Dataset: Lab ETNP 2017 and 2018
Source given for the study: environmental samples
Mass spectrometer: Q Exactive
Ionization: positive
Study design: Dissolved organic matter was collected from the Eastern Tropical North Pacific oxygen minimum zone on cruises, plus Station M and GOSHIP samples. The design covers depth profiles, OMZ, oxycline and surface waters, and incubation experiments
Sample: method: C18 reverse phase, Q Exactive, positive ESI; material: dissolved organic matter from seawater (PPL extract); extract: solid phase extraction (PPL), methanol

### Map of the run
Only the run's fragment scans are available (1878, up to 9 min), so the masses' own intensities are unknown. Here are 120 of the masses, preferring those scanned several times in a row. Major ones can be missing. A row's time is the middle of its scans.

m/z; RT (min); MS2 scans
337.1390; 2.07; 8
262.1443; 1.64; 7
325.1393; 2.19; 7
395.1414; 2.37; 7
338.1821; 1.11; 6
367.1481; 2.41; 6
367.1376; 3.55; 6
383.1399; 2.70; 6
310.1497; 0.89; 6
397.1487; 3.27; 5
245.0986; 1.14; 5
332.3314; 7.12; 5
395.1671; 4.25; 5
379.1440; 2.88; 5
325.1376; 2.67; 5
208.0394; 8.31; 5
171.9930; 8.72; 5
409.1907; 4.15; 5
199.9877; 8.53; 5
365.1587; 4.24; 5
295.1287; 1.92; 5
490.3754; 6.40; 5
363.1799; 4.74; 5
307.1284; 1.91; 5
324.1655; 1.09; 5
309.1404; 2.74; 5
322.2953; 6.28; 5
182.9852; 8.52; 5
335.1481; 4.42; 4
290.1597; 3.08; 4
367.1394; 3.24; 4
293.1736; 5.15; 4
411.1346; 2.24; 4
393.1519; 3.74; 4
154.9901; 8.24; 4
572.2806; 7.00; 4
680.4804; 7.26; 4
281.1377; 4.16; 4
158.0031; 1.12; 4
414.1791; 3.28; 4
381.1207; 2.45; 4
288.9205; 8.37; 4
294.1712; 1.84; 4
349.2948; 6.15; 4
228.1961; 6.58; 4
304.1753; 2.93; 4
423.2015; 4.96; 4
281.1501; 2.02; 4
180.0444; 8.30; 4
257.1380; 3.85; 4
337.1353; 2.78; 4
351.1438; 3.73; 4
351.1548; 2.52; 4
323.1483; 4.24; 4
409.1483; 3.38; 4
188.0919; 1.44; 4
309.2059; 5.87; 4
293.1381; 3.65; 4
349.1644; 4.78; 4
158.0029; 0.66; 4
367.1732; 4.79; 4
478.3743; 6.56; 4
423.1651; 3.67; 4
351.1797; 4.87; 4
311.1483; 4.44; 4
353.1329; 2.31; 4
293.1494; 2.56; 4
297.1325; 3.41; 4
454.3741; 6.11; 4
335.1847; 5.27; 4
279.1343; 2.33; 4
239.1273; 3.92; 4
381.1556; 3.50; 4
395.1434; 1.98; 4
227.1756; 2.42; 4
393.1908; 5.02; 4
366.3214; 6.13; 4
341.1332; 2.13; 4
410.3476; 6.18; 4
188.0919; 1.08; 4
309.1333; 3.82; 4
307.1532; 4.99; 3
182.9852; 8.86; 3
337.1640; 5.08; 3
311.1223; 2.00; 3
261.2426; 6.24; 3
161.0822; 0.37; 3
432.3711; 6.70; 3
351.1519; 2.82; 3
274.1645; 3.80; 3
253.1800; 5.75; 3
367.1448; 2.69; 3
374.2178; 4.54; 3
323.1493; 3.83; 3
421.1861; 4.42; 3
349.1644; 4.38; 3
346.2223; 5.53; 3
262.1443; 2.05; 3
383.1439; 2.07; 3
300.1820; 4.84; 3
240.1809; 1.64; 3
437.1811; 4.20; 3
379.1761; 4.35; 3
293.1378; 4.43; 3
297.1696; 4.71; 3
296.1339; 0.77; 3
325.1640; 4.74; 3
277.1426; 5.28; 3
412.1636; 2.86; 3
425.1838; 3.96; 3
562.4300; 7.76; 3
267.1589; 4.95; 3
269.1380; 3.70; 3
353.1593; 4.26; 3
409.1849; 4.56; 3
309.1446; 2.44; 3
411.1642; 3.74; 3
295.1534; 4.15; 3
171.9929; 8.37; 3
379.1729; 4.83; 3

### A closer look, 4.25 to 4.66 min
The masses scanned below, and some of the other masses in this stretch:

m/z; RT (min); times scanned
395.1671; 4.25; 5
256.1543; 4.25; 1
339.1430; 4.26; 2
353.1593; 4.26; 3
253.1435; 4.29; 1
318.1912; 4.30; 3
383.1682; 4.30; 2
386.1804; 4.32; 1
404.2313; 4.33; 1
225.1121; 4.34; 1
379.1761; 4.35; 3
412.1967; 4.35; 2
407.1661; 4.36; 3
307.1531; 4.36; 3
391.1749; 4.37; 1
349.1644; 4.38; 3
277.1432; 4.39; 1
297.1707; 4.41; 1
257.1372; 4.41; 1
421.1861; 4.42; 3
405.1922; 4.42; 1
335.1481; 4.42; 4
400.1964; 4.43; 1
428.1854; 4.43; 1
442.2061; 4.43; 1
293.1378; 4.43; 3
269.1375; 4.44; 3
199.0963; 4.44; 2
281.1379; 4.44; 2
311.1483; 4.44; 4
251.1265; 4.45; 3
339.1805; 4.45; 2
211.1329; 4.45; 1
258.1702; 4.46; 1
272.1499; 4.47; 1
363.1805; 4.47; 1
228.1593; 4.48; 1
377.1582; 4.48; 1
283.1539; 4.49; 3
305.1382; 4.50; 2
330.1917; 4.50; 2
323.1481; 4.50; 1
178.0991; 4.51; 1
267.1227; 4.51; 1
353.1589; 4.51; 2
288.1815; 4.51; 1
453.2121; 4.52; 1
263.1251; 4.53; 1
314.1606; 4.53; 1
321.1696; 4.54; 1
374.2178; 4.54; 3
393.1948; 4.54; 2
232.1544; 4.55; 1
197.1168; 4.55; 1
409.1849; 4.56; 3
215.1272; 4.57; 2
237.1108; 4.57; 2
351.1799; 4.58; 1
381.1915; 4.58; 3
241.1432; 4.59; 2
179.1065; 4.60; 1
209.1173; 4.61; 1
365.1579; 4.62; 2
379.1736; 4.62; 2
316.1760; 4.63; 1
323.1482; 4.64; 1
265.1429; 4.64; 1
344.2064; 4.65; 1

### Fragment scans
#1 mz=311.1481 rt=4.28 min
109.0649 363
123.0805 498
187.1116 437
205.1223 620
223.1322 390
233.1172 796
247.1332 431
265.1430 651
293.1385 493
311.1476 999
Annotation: Ion C16H23O6+, likely [M+H]+ of C16H22O6; structure open.
Assigned peaks:
- m/z 311.1476 C16H23O6+ (precursor)
- m/z 293.1385 C16H21O5+
- m/z 265.1430 C15H21O4+
- m/z 247.1332 C15H19O3+
- m/z 233.1172 C14H17O3+
- m/z 223.1322 C13H19O3+
- m/z 205.1223 C13H17O2+
- m/z 187.1116 C13H15O+
- m/z 109.0649 C7H9O+

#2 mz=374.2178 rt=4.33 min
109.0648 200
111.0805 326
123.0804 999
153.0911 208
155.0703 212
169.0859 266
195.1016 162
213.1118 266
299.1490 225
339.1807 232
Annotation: Ion C18H32NO7+, likely [M+NH4]+ of C18H28O7; structure open.
Assigned peaks:
- m/z 339.1807 C18H27O6+
- m/z 299.1490 C15H23O6+
- m/z 213.1118 C11H17O4+
- m/z 195.1016 C11H15O3+
- m/z 169.0859 C9H13O3+
- m/z 155.0703 C8H11O3+
- m/z 153.0911 C9H13O2+
- m/z 111.0805 C7H11O+
- m/z 109.0648 C7H9O+

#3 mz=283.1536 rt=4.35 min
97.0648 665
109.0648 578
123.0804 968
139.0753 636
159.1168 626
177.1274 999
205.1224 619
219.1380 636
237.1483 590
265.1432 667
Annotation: The ion is C15H23O5+.
Assigned peaks:
- m/z 265.1432 C15H21O4+
- m/z 237.1483 C14H21O3+
- m/z 219.1380 C14H19O2+
- m/z 205.1224 C13H17O2+
- m/z 177.1274 C12H17O+
- m/z 159.1168 C12H15+
- m/z 139.0753 C8H11O2+
- m/z 109.0648 C7H9O+
- m/z 97.0648 C6H9O+

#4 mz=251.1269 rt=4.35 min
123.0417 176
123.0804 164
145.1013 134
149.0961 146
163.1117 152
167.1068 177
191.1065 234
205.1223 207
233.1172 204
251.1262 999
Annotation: Level 3: related to the [M+H]+ ion of Eremofortin B, C=C(C)C1CC2(C)C(=CC1=O)C1OC1C(O)C2C, with +O -CH2 (+1.9793 Da). 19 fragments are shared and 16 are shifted. Likely C14H18O4, observed as [M+H]+. The scaffold is a hypothesis.
Assigned peaks:
- m/z 251.1262 C14H19O4+ (precursor)
- m/z 233.1172 C14H17O3+
- m/z 205.1223 C13H17O2+
- m/z 191.1065 C12H15O2+
- m/z 163.1117 C11H15O+
- m/z 149.0961 C10H13O+
- m/z 145.1013 C11H13+

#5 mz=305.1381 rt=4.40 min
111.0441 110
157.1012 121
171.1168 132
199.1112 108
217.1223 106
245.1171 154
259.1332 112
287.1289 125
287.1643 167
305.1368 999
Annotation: The ion is C17H21O5+.
Assigned peaks:
- m/z 305.1368 C17H21O5+ (precursor)
- m/z 287.1289 C17H19O4+
- m/z 259.1332 C16H19O3+
- m/z 245.1171 C15H17O3+
- m/z 217.1223 C14H17O2+
- m/z 199.1112 C14H15O+
- m/z 171.1168 C13H15+
- m/z 157.1012 C12H13+
- m/z 111.0441 C6H7O2+

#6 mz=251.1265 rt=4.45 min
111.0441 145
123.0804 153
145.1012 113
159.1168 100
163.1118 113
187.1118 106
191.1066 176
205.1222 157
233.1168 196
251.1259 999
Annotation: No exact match. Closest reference: Terrecyclic Acid, C=C1C(=O)CC2C3CCC(C(=O)O)C12CC3(C)C ([M+H]+ 249.1485), shifted by +1.9793 (+O -CH2). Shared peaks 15, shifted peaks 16. So [M+H]+ of C14H18O4. Treat the relationship as a lead only.
Assigned peaks:
- m/z 251.1259 C14H19O4+ (precursor)
- m/z 233.1168 C14H17O3+
- m/z 205.1222 C13H17O2+
- m/z 191.1066 C12H15O2+
- m/z 187.1118 C13H15O+
- m/z 163.1118 C11H15O+
- m/z 159.1168 C12H15+
- m/z 145.1012 C11H13+
- m/z 111.0441 C6H7O2+

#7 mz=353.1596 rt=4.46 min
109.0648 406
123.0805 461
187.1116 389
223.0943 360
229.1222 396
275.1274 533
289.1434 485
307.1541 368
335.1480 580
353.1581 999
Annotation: Ion C18H25O7+, likely [M+H]+ of C18H24O7; structure open.
Assigned peaks:
- m/z 353.1581 C18H25O7+ (precursor)
- m/z 335.1480 C18H23O6+
- m/z 307.1541 C17H23O5+
- m/z 289.1434 C17H21O4+
- m/z 275.1274 C16H19O4+
- m/z 229.1222 C15H17O2+
- m/z 187.1116 C13H15O+
- m/z 109.0648 C7H9O+

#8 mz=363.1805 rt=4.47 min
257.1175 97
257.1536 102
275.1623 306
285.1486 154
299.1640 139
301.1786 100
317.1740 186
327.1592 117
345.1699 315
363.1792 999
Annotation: Ion C20H27O6+, likely [M+H]+ of C20H26O6; structure open.
Assigned peaks:
- m/z 363.1792 C20H27O6+ (precursor)
- m/z 345.1699 C20H25O5+
- m/z 327.1592 C20H23O4+
- m/z 317.1740 C19H25O4+
- m/z 301.1786 C19H25O3+
- m/z 299.1640 C19H23O3+
- m/z 285.1486 C18H21O3+
- m/z 257.1536 C17H21O2+
- m/z 257.1175 C16H17O3+

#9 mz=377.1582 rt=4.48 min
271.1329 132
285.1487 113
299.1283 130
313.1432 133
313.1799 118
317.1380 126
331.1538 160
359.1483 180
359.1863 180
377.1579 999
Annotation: The ion is C20H25O7+.
Assigned peaks:
- m/z 377.1579 C20H25O7+ (precursor)
- m/z 359.1483 C20H23O6+
- m/z 331.1538 C19H23O5+
- m/z 317.1380 C18H21O5+
- m/z 313.1432 C19H21O4+
- m/z 299.1283 C18H19O4+
- m/z 285.1487 C18H21O3+
- m/z 271.1329 C17H19O3+

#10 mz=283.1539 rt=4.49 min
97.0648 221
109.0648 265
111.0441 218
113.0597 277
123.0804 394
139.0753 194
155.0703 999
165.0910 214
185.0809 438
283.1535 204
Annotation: Ion C15H23O5+, likely [M+H]+ of C15H22O5; structure open.
Assigned peaks:
- m/z 283.1535 C15H23O5+ (precursor)
- m/z 185.0809 C9H13O4+
- m/z 165.0910 C10H13O2+
- m/z 155.0703 C8H11O3+
- m/z 139.0753 C8H11O2+
- m/z 113.0597 C6H9O2+
- m/z 111.0441 C6H7O2+
- m/z 109.0648 C7H9O+
- m/z 97.0648 C6H9O+
Structure candidates for C15H22O5 [M+H]+, most likely first:
- artemisinin, CC1CCC2C(C)C(=O)OC3OC4(C)CCC1C32OO4 (0.19)
- CC1CCC2CC(=O)OC3(C)OC4(C)CCC1C23OO4 (0.08)
- CC1C(=O)OC2OC3(C)CCC4(C)CCCC1C24OO3 (0.04)
- something else (0.69)

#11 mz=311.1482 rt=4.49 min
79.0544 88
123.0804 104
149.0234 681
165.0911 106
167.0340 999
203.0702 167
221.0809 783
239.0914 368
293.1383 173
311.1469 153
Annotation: Ion C16H23O6+, likely [M+H]+ of C16H22O6; structure open. Class: Benzene and substituted derivatives.
Assigned peaks:
- m/z 311.1469 C16H23O6+ (precursor)
- m/z 293.1383 C16H21O5+
- m/z 239.0914 C12H15O5+
- m/z 221.0809 C12H13O4+
- m/z 167.0340 C8H7O4+
- m/z 165.0911 C10H13O2+
- m/z 149.0234 C8H5O3+
- m/z 79.0544 C6H7+

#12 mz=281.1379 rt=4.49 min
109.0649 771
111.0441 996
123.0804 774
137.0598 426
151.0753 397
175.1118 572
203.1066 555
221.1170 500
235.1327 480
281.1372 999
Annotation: Ion C15H21O5+, likely [M+H]+ of C15H20O5; structure open.
Assigned peaks:
- m/z 281.1372 C15H21O5+ (precursor)
- m/z 235.1327 C14H19O3+
- m/z 221.1170 C13H17O3+
- m/z 203.1066 C13H15O2+
- m/z 175.1118 C12H15O+
- m/z 151.0753 C9H11O2+
- m/z 137.0598 C8H9O2+
- m/z 111.0441 C6H7O2+
- m/z 109.0649 C7H9O+
Structure candidates for C15H20O5 [M+H]+, most likely first:
- Phaseic acid, CC(C=CC1(O)C2(C)COC1(C)CC(=O)C2)=CC(=O)O (0.19)
- something else (0.81)

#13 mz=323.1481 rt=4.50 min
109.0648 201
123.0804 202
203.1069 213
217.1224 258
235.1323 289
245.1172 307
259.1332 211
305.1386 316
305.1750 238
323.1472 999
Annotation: Ion C17H23O6+, likely [M+H]+ of C17H22O6; structure open.
Assigned peaks:
- m/z 323.1472 C17H23O6+ (precursor)
- m/z 305.1386 C17H21O5+
- m/z 259.1332 C16H19O3+
- m/z 245.1172 C15H17O3+
- m/z 235.1323 C14H19O3+
- m/z 217.1224 C14H17O2+
- m/z 203.1069 C13H15O2+
- m/z 109.0648 C7H9O+

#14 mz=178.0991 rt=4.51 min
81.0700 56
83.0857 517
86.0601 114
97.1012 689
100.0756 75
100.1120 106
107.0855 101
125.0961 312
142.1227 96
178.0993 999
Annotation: [M+H]+ of C8H16ClNO; best candidate, uncertain: 8-chlorooctanamide, NC(=O)CCCCCCCCl. Class: Fatty Acyls.
Assigned peaks:
- m/z 178.0993 C8H17ClNO+ (precursor)
- m/z 142.1227 C8H16NO+
- m/z 100.1120 C6H14N+
- m/z 100.0756 C5H10NO+
- m/z 97.1012 C7H13+
- m/z 86.0601 C4H8NO+
- m/z 83.0857 C6H11+
- m/z 81.0700 C6H9+
Structure candidates for C8H16ClNO [M+H]+, most likely first:
- 8-chlorooctanamide, NC(=O)CCCCCCCCl (0.64)
- something else (0.36)

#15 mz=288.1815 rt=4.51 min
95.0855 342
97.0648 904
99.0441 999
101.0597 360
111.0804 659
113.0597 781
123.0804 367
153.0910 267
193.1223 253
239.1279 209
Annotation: Ion C14H26NO5+, likely [M+NH4]+ of C14H22O5; structure open.
Assigned peaks:
- m/z 239.1279 C13H19O4+
- m/z 193.1223 C12H17O2+
- m/z 153.0910 C9H13O2+
- m/z 113.0597 C6H9O2+
- m/z 111.0804 C7H11O+
- m/z 101.0597 C5H9O2+
- m/z 99.0441 C5H7O2+
- m/z 97.0648 C6H9O+
- m/z 95.0855 C7H11+

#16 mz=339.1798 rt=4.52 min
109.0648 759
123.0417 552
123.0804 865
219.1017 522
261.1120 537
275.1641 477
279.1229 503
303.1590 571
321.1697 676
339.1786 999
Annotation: Ion C18H27O6+, likely [M+H]+ of C18H26O6; structure open.
Assigned peaks:
- m/z 339.1786 C18H27O6+ (precursor)
- m/z 321.1697 C18H25O5+
- m/z 303.1590 C18H23O4+
- m/z 279.1229 C15H19O5+
- m/z 275.1641 C17H23O3+
- m/z 261.1120 C15H17O4+
- m/z 219.1017 C13H15O3+
- m/z 109.0648 C7H9O+

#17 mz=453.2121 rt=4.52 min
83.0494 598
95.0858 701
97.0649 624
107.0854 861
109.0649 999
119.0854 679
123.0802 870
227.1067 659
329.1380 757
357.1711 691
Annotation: Tentative composition C23H33O9+.
Assigned peaks:
- m/z 357.1711 C21H25O5+
- m/z 227.1067 C15H15O2+
- m/z 119.0854 C9H11+
- m/z 109.0649 C7H9O+
- m/z 107.0854 C8H11+
- m/z 97.0649 C6H9O+
- m/z 95.0858 C7H11+
- m/z 83.0494 C5H7O+

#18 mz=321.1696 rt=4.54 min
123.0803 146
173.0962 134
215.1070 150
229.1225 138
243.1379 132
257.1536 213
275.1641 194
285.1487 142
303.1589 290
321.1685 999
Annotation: The ion is C18H25O5+.
Assigned peaks:
- m/z 321.1685 C18H25O5+ (precursor)
- m/z 303.1589 C18H23O4+
- m/z 285.1487 C18H21O3+
- m/z 275.1641 C17H23O3+
- m/z 257.1536 C17H21O2+
- m/z 243.1379 C16H19O2+
- m/z 229.1225 C15H17O2+
- m/z 215.1070 C14H15O2+
- m/z 173.0962 C12H13O+

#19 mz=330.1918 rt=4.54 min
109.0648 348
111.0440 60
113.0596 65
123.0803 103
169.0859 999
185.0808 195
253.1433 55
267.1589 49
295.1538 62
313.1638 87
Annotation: Ion C16H28NO6+, likely [M+NH4]+ of C16H24O6; structure open.
Assigned peaks:
- m/z 313.1638 C16H25O6+
- m/z 295.1538 C16H23O5+
- m/z 267.1589 C15H23O4+
- m/z 253.1433 C14H21O4+
- m/z 185.0808 C9H13O4+
- m/z 169.0859 C9H13O3+
- m/z 113.0596 C6H9O2+
- m/z 111.0440 C6H7O2+
- m/z 109.0648 C7H9O+

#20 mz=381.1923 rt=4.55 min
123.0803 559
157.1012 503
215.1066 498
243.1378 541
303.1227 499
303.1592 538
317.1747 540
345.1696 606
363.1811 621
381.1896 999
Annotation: Tentative composition C20H29O7+. A better scan would help confirm this.
Assigned peaks:
- m/z 381.1896 C20H29O7+ (precursor)
- m/z 363.1811 C20H27O6+
- m/z 345.1696 C20H25O5+
- m/z 317.1747 C19H25O4+
- m/z 303.1592 C18H23O4+
- m/z 303.1227 C17H19O5+
- m/z 243.1378 C16H19O2+
- m/z 215.1066 C14H15O2+
- m/z 157.1012 C12H13+

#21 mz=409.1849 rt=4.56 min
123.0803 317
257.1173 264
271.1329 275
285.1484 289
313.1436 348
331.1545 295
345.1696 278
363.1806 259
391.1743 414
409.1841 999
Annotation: Ion C21H29O8+, likely [M+H]+ of C21H28O8; structure open.
Assigned peaks:
- m/z 409.1841 C21H29O8+ (precursor)
- m/z 391.1743 C21H27O7+
- m/z 363.1806 C20H27O6+
- m/z 345.1696 C20H25O5+
- m/z 331.1545 C19H23O5+
- m/z 313.1436 C19H21O4+
- m/z 285.1484 C18H21O3+
- m/z 271.1329 C17H19O3+
- m/z 257.1173 C16H17O3+

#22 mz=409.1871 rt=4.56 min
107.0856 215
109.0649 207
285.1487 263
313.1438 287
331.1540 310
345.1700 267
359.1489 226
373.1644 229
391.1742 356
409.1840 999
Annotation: Ion C21H29O8+, likely [M+H]+ of C21H28O8; structure open.
Assigned peaks:
- m/z 409.1840 C21H29O8+ (precursor)
- m/z 391.1742 C21H27O7+
- m/z 373.1644 C21H25O6+
- m/z 359.1489 C20H23O6+
- m/z 345.1700 C20H25O5+
- m/z 331.1540 C19H23O5+
- m/z 313.1438 C19H21O4+
- m/z 285.1487 C18H21O3+
- m/z 109.0649 C7H9O+
- m/z 107.0856 C8H11+

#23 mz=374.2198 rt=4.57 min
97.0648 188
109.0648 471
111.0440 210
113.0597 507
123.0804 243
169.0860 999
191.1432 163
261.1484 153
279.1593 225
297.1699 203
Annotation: Small ions: 113.0597 C6H9O2+, 111.0440 C6H7O2+, 109.0648 C7H9O+, 97.0648 C6H9O+. No confident formula. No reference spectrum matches.

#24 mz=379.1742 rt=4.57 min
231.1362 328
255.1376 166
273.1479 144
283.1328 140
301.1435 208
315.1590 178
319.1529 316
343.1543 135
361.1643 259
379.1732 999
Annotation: This mass peaks at the same time as that of scan 2, and together they fit one molecule, C18H28O7, as [M+NH4]+ there and [M+Na]+ here. Going by this scan only: Ion C20H27O7+, likely [M+H]+ of C20H26O7; structure open.
Assigned peaks:
- m/z 379.1732 C20H27O7+ (precursor)
- m/z 361.1643 C20H25O6+
- m/z 343.1543 C20H23O5+
- m/z 319.1529 C18H23O5+
- m/z 315.1590 C19H23O4+
- m/z 301.1435 C18H21O4+
- m/z 283.1328 C18H19O3+
- m/z 273.1479 C17H21O3+
- m/z 255.1376 C17H19O2+

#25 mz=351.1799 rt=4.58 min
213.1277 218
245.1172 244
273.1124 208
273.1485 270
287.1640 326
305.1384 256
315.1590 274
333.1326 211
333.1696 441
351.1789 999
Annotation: Ion C19H27O6+, likely [M+H]+ of C19H26O6; structure open.
Assigned peaks:
- m/z 351.1789 C19H27O6+ (precursor)
- m/z 333.1696 C19H25O5+
- m/z 315.1590 C19H23O4+
- m/z 305.1384 C17H21O5+
- m/z 287.1640 C18H23O3+
- m/z 273.1485 C17H21O3+
- m/z 273.1124 C16H17O4+
- m/z 245.1172 C15H17O3+
- m/z 213.1277 C15H17O+

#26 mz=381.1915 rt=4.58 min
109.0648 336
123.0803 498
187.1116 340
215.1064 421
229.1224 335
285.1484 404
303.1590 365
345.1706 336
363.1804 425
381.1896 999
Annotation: Tentative composition C20H29O7+.
Assigned peaks:
- m/z 381.1896 C20H29O7+ (precursor)
- m/z 363.1804 C20H27O6+
- m/z 345.1706 C20H25O5+
- m/z 303.1590 C18H23O4+
- m/z 285.1484 C18H21O3+
- m/z 229.1224 C15H17O2+
- m/z 215.1064 C14H15O2+
- m/z 187.1116 C13H15O+
- m/z 109.0648 C7H9O+

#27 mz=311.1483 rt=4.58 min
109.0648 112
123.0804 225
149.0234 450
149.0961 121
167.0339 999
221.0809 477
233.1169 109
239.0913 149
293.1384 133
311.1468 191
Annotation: Ion C16H23O6+, likely [M+H]+ of C16H22O6; structure open.
Assigned peaks:
- m/z 311.1468 C16H23O6+ (precursor)
- m/z 293.1384 C16H21O5+
- m/z 239.0913 C12H15O5+
- m/z 233.1169 C14H17O3+
- m/z 221.0809 C12H13O4+
- m/z 167.0339 C8H7O4+
- m/z 149.0961 C10H13O+
- m/z 149.0234 C8H5O3+
- m/z 109.0648 C7H9O+

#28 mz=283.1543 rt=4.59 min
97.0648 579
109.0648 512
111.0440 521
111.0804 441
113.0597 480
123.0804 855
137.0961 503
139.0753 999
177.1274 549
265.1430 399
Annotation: Ion C15H23O5+, likely [M+H]+ of C15H22O5; structure open.
Assigned peaks:
- m/z 265.1430 C15H21O4+
- m/z 177.1274 C12H17O+
- m/z 139.0753 C8H11O2+
- m/z 137.0961 C9H13O+
- m/z 113.0597 C6H9O2+
- m/z 111.0804 C7H11O+
- m/z 111.0440 C6H7O2+
- m/z 109.0648 C7H9O+
- m/z 97.0648 C6H9O+
Structure candidates for C15H22O5 [M+H]+, most likely first:
- artemisinin, CC1CCC2C(C)C(=O)OC3OC4(C)CCC1C32OO4 (0.36)
- CC1CCC2CC(=O)OC3(C)OC4(C)CCC1C23OO4 (0.11)
- CC1CCC2C(C)C(=O)OC3OC4CC1C32OC4(C)O (0.10)
- something else (0.43)

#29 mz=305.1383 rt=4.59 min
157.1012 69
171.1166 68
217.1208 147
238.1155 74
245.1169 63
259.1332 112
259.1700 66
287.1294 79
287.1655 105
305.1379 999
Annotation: Comes out with scan 13, and the two masses fit one molecule, C17H22O6, as [M+H]+ there and [M+H-H2O]+ here. So this ion is probably C17H21O5+.
Assigned peaks:
- m/z 305.1379 C17H21O5+ (precursor)
- m/z 259.1332 C16H19O3+
- m/z 245.1169 C15H17O3+
- m/z 171.1166 C13H15+
- m/z 157.1012 C12H13+

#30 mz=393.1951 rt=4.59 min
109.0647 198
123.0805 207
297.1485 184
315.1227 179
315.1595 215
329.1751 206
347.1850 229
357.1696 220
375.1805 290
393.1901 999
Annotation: Probably not a sample metabolite as such: calcium adduct ion, CaC15H35N3O4S+.

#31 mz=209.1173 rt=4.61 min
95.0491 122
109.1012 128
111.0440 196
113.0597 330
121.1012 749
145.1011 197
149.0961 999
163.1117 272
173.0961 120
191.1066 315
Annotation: The ion is C12H17O3+.
Assigned peaks:
- m/z 191.1066 C12H15O2+
- m/z 173.0961 C12H13O+
- m/z 163.1117 C11H15O+
- m/z 149.0961 C10H13O+
- m/z 145.1011 C11H13+
- m/z 113.0597 C6H9O2+
- m/z 111.0440 C6H7O2+
- m/z 109.1012 C8H13+
- m/z 95.0491 C6H7O+

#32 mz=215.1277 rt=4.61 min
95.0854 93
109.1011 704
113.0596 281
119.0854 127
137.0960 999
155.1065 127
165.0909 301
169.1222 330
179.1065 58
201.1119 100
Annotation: The ion is C11H19O4+.
Assigned peaks:
- m/z 201.1119 C10H17O4+
- m/z 179.1065 C11H15O2+
- m/z 169.1222 C10H17O2+
- m/z 165.0909 C10H13O2+
- m/z 155.1065 C9H15O2+
- m/z 137.0960 C9H13O+
- m/z 119.0854 C9H11+
- m/z 113.0596 C6H9O2+
- m/z 109.1011 C8H13+
- m/z 95.0854 C7H11+

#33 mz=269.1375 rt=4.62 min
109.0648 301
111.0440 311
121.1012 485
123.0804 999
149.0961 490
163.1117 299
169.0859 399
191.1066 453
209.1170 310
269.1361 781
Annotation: Mass differences fit C2H4O2 to 209.1170. Formula candidates: C14H21O5+ 0.88. Assuming C14H21O5+: peaks explained: 209.1170 C12H17O3+, 191.1066 C12H15O2+, 169.0859 C9H13O3+, 163.1117 C11H15O+, 149.0961 C10H13O+, 111.0440 C6H7O2+, 109.0648 C7H9O+. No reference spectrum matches. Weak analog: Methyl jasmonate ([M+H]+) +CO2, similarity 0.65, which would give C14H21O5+.

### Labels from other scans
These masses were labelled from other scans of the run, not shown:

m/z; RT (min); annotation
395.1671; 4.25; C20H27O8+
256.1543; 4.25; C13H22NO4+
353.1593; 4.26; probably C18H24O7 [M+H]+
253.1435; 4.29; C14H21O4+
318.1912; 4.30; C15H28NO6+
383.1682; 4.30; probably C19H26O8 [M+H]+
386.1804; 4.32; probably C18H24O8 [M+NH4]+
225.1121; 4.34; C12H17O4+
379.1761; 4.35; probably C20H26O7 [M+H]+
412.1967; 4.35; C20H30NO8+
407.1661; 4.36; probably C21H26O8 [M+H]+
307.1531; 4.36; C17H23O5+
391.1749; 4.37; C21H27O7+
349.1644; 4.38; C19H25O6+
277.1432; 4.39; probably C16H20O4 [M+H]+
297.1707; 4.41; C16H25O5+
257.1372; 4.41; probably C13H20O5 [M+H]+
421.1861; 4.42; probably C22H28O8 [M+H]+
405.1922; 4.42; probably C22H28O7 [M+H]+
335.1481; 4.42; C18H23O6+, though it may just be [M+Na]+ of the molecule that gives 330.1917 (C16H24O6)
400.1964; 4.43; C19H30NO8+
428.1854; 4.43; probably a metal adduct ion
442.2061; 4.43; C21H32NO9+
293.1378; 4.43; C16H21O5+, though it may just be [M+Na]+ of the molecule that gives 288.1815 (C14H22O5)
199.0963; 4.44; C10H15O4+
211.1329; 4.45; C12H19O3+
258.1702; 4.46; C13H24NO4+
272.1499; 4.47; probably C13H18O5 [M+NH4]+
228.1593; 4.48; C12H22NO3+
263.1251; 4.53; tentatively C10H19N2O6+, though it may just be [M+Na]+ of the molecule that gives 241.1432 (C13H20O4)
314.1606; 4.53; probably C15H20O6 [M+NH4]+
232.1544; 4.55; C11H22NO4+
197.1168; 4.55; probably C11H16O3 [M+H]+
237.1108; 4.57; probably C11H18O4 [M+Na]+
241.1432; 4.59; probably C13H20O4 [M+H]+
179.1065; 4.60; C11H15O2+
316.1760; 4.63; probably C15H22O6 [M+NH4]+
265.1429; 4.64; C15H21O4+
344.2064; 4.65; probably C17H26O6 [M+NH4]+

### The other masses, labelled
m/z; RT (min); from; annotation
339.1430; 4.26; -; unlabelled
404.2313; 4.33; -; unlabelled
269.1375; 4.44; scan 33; unlabelled
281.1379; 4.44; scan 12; probably C15H20O5 [M+H]+
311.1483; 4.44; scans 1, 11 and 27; probably C16H22O6 [M+H]+
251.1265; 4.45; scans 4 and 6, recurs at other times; probably C14H18O4 [M+H]+ (perhaps background, or a peak's tail)
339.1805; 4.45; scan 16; probably C18H26O6 [M+H]+
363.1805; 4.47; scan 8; probably C20H26O6 [M+H]+
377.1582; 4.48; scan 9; C20H25O7+
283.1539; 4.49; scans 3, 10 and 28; probably C15H22O5 [M+H]+
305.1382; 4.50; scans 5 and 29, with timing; probably [M+H-H2O]+ of the molecule that gives 323.1481 (C17H22O6)
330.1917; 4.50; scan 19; probably C16H24O6 [M+NH4]+
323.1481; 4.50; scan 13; probably C17H22O6 [M+H]+
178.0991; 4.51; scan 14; tentatively 8-chlorooctanamide, C8H16ClNO [M+H]+
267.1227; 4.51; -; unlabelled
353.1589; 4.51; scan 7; probably C18H24O7 [M+H]+
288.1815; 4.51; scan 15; probably C14H22O5 [M+NH4]+
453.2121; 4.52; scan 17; tentatively C23H33O9+
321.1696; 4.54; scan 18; C18H25O5+
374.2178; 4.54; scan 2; probably C18H28O7 [M+NH4]+
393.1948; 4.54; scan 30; probably a calcium adduct ion
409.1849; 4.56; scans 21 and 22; probably C21H28O8 [M+H]+
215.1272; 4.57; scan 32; C11H19O4+
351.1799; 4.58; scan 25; probably C19H26O6 [M+H]+
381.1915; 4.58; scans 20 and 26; tentatively C20H29O7+
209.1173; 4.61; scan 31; C12H17O3+
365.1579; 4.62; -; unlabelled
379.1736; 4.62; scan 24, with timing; probably C20H26O7 [M+H]+, though it may just be [M+Na]+ of the molecule that gives 374.2178 (C18H28O7)
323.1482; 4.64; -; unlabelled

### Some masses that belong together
- At 4.50 min, 2 masses probably come from one molecule, C17H22O6: 323.1481 [M+H]+ and 305.1382 [M+H-H2O]+.